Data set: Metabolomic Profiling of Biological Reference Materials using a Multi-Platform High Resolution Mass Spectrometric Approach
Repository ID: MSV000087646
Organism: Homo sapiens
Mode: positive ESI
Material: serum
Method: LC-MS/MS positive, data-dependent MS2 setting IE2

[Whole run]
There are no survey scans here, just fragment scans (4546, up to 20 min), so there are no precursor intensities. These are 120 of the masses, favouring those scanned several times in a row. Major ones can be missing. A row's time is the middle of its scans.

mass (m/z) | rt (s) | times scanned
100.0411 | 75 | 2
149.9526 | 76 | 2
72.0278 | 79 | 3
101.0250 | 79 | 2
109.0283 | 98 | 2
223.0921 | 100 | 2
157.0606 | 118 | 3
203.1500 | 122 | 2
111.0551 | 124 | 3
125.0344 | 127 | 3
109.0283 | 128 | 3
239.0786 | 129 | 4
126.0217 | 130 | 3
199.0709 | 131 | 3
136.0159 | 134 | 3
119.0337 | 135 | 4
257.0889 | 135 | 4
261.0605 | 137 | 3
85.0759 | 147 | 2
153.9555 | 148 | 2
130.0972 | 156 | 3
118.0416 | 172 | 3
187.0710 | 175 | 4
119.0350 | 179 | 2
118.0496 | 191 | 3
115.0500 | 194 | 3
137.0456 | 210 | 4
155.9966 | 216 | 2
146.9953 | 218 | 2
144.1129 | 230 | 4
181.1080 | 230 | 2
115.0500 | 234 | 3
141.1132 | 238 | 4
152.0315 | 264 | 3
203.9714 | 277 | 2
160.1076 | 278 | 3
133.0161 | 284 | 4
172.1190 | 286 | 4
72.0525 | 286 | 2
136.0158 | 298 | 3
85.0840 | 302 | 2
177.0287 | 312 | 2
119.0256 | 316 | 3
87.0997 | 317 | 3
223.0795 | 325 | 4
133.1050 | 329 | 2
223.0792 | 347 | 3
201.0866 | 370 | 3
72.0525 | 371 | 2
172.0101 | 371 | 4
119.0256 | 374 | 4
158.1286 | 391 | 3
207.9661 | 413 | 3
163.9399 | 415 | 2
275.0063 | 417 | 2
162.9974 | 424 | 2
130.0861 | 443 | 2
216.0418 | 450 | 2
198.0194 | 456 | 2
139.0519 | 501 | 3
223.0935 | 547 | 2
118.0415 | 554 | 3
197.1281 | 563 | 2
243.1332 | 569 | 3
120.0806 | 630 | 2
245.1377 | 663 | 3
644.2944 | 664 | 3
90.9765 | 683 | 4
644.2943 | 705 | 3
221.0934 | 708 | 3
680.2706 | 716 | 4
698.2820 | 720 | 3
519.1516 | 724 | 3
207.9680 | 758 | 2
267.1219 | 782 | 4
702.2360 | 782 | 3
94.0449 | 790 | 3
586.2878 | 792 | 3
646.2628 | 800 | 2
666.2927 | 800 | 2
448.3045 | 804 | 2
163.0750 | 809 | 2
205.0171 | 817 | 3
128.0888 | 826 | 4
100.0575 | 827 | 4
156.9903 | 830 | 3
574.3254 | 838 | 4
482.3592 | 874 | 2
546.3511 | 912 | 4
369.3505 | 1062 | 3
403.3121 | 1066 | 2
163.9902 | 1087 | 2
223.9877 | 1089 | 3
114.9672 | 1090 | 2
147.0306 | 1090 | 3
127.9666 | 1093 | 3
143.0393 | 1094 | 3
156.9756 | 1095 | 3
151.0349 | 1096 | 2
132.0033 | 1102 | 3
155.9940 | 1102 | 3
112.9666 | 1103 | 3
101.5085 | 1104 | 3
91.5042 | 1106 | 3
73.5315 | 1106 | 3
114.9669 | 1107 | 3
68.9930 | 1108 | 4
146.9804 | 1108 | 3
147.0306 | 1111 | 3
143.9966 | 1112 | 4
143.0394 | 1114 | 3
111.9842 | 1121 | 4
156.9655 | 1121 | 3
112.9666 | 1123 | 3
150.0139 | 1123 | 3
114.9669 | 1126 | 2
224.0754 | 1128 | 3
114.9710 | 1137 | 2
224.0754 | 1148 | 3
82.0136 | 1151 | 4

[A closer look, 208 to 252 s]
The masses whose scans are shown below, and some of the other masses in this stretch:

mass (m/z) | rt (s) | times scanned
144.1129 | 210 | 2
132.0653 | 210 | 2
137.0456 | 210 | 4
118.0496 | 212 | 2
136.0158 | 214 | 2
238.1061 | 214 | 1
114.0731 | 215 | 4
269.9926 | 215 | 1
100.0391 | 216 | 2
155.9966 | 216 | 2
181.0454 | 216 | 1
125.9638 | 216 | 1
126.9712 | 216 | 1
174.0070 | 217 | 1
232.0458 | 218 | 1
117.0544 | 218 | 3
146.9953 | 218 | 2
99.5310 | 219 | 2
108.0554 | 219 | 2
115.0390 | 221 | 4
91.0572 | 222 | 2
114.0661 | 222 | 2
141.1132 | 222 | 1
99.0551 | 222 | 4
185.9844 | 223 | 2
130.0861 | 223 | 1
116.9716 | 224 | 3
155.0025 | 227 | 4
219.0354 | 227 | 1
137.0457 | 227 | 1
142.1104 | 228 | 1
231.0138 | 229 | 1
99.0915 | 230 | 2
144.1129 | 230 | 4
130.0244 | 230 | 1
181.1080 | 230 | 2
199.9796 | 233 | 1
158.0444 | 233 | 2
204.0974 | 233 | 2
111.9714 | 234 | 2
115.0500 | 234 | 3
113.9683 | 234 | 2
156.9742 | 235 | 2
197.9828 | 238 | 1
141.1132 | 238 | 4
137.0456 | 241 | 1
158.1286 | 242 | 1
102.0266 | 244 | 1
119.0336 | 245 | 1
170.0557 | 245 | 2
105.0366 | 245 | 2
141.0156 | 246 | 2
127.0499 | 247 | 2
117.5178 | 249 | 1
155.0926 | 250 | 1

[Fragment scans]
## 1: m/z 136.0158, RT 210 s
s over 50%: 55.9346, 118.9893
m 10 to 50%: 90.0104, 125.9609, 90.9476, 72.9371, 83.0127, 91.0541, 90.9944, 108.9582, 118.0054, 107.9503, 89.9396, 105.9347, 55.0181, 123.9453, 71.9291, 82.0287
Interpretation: Likely inorganic or metal-containing ion.

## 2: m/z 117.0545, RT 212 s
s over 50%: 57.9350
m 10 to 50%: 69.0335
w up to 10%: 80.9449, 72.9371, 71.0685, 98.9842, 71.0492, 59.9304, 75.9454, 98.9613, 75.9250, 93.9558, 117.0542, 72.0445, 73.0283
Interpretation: C5H9O3+; most likely C5H8O3 as [M+H]+. No structure assigned.

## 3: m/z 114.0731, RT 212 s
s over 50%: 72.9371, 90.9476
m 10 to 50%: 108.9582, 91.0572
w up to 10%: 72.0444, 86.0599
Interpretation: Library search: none. No confident formula.

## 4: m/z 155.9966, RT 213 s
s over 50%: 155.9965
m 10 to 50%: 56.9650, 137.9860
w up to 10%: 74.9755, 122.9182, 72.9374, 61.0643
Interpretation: Likely inorganic or metal-containing ion.

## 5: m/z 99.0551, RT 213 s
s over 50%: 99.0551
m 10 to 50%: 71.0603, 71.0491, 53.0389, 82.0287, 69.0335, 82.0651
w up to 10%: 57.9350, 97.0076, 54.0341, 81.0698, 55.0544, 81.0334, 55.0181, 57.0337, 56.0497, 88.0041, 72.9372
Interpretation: Composition C4H7N2O+; not identified further.

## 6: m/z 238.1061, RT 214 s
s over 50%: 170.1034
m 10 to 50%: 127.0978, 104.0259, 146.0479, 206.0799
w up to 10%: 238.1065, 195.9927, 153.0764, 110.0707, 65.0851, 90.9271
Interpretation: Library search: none. No confident formula. Losses from the precursor: CH4O to 206.0799. By mass alone: 170.1034 C6H12N5O+, 127.0978 C5H11N4+, 110.0707 C5H8N3+.

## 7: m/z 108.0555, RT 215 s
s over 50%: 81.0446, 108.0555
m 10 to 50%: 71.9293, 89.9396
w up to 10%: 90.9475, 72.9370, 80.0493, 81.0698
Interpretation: C5H6N3+; most likely C5H5N3 as [M+H]+. No structure assigned.
Fragment ions: 108.0555: C5H6N3+ precursor; 81.0446: C4H5N2+
Ranked candidates for C5H5N3 [M+H]+: 2-(1H-pyrazol-5-yl)acetonitrile, N#CCc1ccn[nH]1 7%; 2-(1H-imidazol-5-yl)acetonitrile, N#CCc1cnc[nH]1 7%; none of these 86%

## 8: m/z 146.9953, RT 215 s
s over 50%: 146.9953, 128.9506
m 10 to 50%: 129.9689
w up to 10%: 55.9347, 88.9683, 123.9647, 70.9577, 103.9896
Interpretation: Composition C4H4ClN2O2+; not identified further.

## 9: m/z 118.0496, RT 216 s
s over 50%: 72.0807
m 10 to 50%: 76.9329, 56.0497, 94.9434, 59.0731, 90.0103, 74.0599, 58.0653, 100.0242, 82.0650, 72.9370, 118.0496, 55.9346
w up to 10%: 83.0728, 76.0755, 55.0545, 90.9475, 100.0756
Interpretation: C4H8NO3+; most likely C4H7NO3 as [M+H]+. No structure assigned.

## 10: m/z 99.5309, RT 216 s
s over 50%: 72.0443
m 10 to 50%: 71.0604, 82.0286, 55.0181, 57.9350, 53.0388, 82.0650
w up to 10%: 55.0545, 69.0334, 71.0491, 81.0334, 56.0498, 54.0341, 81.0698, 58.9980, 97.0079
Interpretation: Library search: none. No confident formula.

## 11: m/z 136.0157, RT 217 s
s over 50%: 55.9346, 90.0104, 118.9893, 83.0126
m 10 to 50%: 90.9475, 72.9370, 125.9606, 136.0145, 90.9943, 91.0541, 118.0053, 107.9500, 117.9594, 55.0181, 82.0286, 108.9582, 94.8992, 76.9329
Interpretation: Likely inorganic or metal-containing ion. This scan alone may not settle the call.

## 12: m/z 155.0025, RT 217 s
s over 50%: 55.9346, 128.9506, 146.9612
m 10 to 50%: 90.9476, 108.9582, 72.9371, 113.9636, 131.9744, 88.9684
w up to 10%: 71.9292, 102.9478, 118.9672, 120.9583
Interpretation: Likely inorganic or metal-containing ion.

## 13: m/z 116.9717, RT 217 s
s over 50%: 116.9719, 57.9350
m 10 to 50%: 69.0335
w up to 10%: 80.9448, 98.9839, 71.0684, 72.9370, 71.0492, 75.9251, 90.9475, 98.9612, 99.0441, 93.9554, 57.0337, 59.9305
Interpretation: Likely inorganic or metal-containing ion.

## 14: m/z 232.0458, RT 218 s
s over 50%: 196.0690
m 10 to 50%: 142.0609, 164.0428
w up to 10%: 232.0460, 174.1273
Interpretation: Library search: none. No confident formula. Losses from the precursor: HCl to 196.0690.

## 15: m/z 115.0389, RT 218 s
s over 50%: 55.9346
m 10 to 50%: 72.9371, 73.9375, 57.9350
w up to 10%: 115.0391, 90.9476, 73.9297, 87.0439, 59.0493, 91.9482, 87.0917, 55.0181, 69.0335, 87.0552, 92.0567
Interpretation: Composition C5H7O3+; not identified further. This scan alone may not settle the call. Much of the strong signal is not assigned to this ion.

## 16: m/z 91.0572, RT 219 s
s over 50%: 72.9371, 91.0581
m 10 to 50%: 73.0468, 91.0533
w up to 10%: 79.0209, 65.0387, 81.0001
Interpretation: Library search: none. No confident formula. Losses from the precursor: H2O to 73.0468.

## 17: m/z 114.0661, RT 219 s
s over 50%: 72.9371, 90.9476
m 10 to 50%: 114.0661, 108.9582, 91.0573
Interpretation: Composition C4H8N3O+; not identified further. This scan alone may not settle the call. Much of the strong signal is not assigned to this ion.

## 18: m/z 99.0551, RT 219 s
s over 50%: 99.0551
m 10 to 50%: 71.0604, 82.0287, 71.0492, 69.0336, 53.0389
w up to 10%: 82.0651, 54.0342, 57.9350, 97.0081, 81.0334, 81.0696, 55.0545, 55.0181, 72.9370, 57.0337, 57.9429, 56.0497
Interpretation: Composition C4H7N2O+; not identified further.

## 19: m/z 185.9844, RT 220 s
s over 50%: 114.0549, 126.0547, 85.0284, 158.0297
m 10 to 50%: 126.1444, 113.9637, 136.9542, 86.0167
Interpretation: Likely iron adduct ion: FeC5H8NO3+. This scan alone may not settle the call.

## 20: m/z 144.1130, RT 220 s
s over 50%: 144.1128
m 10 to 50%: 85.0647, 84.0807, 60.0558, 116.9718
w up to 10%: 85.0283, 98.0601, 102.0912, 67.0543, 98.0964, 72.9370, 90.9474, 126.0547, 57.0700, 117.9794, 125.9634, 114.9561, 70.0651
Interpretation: C6H14N3O+; most likely C6H13N3O as [M+H]+. No structure assigned.
Fragment ions: 144.1128: C6H14N3O+ precursor; 102.0912: C5H12NO+; 98.0601: C5H8NO+; 85.0647: C5H9O+; 84.0807: C5H10N+; 70.0651: C4H8N+; 67.0543: C5H7+; 57.0700: C4H9+

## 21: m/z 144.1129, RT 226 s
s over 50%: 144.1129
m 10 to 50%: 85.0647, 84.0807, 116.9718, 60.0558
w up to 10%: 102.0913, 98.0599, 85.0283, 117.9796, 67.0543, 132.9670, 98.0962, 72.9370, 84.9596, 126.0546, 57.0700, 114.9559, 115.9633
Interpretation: C6H14N3O+; most likely C6H13N3O as [M+H]+. No structure assigned.
Fragment ions: 144.1129: C6H14N3O+ precursor; 102.0913: C5H12NO+; 98.0599: C5H8NO+; 85.0647: C5H9O+; 84.0807: C5H10N+; 67.0543: C5H7+; 57.0700: C4H9+

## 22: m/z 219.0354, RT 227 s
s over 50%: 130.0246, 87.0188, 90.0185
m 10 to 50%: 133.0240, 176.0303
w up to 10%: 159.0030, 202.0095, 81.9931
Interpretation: C5H7N4O6+; most likely C5H6N4O6 as [M+H]+. No structure assigned.
Fragment ions: 202.0095: C5H4N3O6+; 176.0303: C4H6N3O5+; 159.0030: C4H3N2O5+; 133.0240: C3H5N2O4+; 130.0246: C3H4N3O3+; 90.0185: C2H4NO3+; 87.0188: C2H3N2O2+; 81.9931: C3NO2+
Ranked candidates for C5H6N4O6 [M+H]+: NC(=O)NC(=O)NC(=O)NC(=O)C(=O)O (in silico) 14%; none of these 86%

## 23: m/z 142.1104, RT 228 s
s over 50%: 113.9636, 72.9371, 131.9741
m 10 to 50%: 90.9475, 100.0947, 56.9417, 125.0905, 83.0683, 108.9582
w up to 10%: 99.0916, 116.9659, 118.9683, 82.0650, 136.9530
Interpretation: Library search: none. No confident formula. By mass alone: 99.0916 C5H11N2+, 82.0650 C5H8N+.

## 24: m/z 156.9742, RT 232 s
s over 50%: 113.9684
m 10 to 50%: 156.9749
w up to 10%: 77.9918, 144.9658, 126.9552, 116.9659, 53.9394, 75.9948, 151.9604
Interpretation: Likely inorganic or metal-containing ion.

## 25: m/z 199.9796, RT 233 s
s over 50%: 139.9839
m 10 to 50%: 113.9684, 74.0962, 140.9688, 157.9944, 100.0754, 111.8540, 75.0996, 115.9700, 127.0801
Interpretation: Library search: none. No confident formula.

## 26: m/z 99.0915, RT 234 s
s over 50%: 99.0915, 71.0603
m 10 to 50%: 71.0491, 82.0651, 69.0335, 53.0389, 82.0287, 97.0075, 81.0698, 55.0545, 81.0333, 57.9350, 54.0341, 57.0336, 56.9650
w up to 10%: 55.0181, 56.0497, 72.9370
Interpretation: Composition C5H11N2+; not identified further. Possibly formed in the source.

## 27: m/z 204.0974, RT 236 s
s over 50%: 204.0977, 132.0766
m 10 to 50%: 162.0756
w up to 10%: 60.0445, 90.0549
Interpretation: C7H14N3O4+; most likely C7H13N3O4 as [M+H]+. No structure assigned.
Fragment ions: 204.0977: C7H14N3O4+ precursor; 162.0756: C6H12NO4+; 132.0766: C4H10N3O2+; 90.0549: C3H8NO2+; 60.0445: C2H6NO+
Ranked candidates for C7H13N3O4 [M+H]+: 2-[2-[carbamimidoyl(methyl)amino]acetyl]oxypropanoic acid, CC(OC(=O)CN(C)C(=N)N)C(=O)O 45%; [2-[carbamimidoyl(methyl)amino]acetyl] 2-hydroxypropanoate, CC(O)C(=O)OC(=O)CN(C)C(=N)N 4%; none of these 51%

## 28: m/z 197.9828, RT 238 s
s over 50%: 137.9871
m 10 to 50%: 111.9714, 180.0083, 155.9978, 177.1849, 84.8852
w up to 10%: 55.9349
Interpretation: Likely inorganic or metal-containing ion.

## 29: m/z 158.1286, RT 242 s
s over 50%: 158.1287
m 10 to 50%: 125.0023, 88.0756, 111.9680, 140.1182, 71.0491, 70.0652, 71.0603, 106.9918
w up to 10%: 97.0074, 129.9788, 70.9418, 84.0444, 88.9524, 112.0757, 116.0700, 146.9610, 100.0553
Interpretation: Best ion formula, uncertain: C7H16N3O+. Possibly formed in the source.

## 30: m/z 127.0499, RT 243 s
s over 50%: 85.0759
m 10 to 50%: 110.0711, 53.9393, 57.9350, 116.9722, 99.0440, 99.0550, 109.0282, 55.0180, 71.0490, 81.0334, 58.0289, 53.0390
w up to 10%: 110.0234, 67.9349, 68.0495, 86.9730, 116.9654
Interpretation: C5H7N2O2+; most likely C5H6N2O2 as [M+H]+. No structure assigned.

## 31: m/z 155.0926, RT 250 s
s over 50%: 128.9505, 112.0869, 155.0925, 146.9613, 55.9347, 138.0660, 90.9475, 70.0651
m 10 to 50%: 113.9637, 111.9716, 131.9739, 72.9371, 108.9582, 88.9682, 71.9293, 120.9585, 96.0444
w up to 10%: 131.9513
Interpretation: Best ion formula, uncertain: C6H11N4O+. This ion alone may not settle the call. Much of the strong signal is not assigned to this ion.

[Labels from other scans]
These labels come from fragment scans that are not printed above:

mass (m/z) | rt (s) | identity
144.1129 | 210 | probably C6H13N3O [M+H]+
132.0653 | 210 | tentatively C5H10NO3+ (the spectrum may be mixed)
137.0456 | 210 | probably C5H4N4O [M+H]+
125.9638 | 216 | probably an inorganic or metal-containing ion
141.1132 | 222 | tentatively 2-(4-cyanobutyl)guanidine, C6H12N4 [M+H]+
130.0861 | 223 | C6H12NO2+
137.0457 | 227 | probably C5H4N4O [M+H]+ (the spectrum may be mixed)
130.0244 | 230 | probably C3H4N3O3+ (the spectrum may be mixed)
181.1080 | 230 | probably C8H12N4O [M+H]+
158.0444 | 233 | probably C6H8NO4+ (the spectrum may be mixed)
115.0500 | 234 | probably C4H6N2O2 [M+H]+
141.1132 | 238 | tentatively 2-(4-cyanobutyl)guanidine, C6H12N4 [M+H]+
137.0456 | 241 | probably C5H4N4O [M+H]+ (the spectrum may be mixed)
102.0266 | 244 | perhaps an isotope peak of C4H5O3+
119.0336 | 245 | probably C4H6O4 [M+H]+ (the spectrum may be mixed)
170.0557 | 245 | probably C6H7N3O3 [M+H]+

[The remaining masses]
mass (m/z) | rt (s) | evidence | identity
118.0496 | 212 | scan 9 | probably C4H7NO3 [M+H]+
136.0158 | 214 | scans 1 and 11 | probably an inorganic or metal-containing ion
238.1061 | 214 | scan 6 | no label
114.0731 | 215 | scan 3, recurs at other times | no label (perhaps background, or a peak's tail)
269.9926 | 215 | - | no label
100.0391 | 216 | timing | probably [M+H-H2O]+ of the molecule that gives 118.0496 (C4H7NO3)
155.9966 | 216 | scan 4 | probably an inorganic or metal-containing ion
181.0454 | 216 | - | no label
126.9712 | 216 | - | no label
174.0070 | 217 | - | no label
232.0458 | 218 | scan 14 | no label
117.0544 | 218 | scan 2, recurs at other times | probably C5H8O3 [M+H]+ (perhaps background, or a peak's tail)
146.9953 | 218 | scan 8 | probably C4H4ClN2O2+
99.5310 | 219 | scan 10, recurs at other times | no label (perhaps background, or a peak's tail)
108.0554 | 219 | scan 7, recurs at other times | probably C5H5N3 [M+H]+ (perhaps background, or a peak's tail)
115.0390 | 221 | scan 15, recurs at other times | probably C5H7O3+ (the spectrum may be mixed) (perhaps background, or a peak's tail)
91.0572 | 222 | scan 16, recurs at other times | no label (perhaps background, or a peak's tail)
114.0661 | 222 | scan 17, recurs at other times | probably C4H8N3O+ (the spectrum may be mixed) (perhaps background, or a peak's tail)
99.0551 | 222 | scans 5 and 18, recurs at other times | probably C4H7N2O+ (perhaps background, or a peak's tail)
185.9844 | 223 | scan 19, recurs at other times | probably an iron adduct ion (perhaps background, or a peak's tail)
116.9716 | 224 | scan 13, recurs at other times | probably an inorganic or metal-containing ion (perhaps background, or a peak's tail)
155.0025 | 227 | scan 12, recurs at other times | probably an inorganic or metal-containing ion (perhaps background, or a peak's tail)
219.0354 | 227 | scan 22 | probably C5H6N4O6 [M+H]+
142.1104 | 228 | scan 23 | no label
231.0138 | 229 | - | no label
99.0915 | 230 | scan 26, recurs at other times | probably C5H11N2+ (perhaps background, or a peak's tail)
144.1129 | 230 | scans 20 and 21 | probably C6H13N3O [M+H]+
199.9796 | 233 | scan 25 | no label
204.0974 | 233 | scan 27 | probably C7H13N3O4 [M+H]+
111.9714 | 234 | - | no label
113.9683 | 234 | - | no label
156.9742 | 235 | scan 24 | probably an inorganic or metal-containing ion
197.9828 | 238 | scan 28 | probably an inorganic or metal-containing ion
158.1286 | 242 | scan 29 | tentatively C7H16N3O+
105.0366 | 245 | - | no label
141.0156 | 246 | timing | probably [M+Na]+ of the molecule that gives 119.0336 (C4H6O4)
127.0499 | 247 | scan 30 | probably C5H6N2O2 [M+H]+
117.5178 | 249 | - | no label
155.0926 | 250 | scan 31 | tentatively C6H11N4O+ (the spectrum may be mixed)

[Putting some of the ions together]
- At 212 s, 2 masses probably come from one molecule, C4H7NO3: 118.0496 [M+H]+ and 100.0391 [M+H-H2O]+.
- At 245 s, 2 masses probably come from one molecule, C4H6O4: 119.0336 [M+H]+ and 141.0156 [M+Na]+.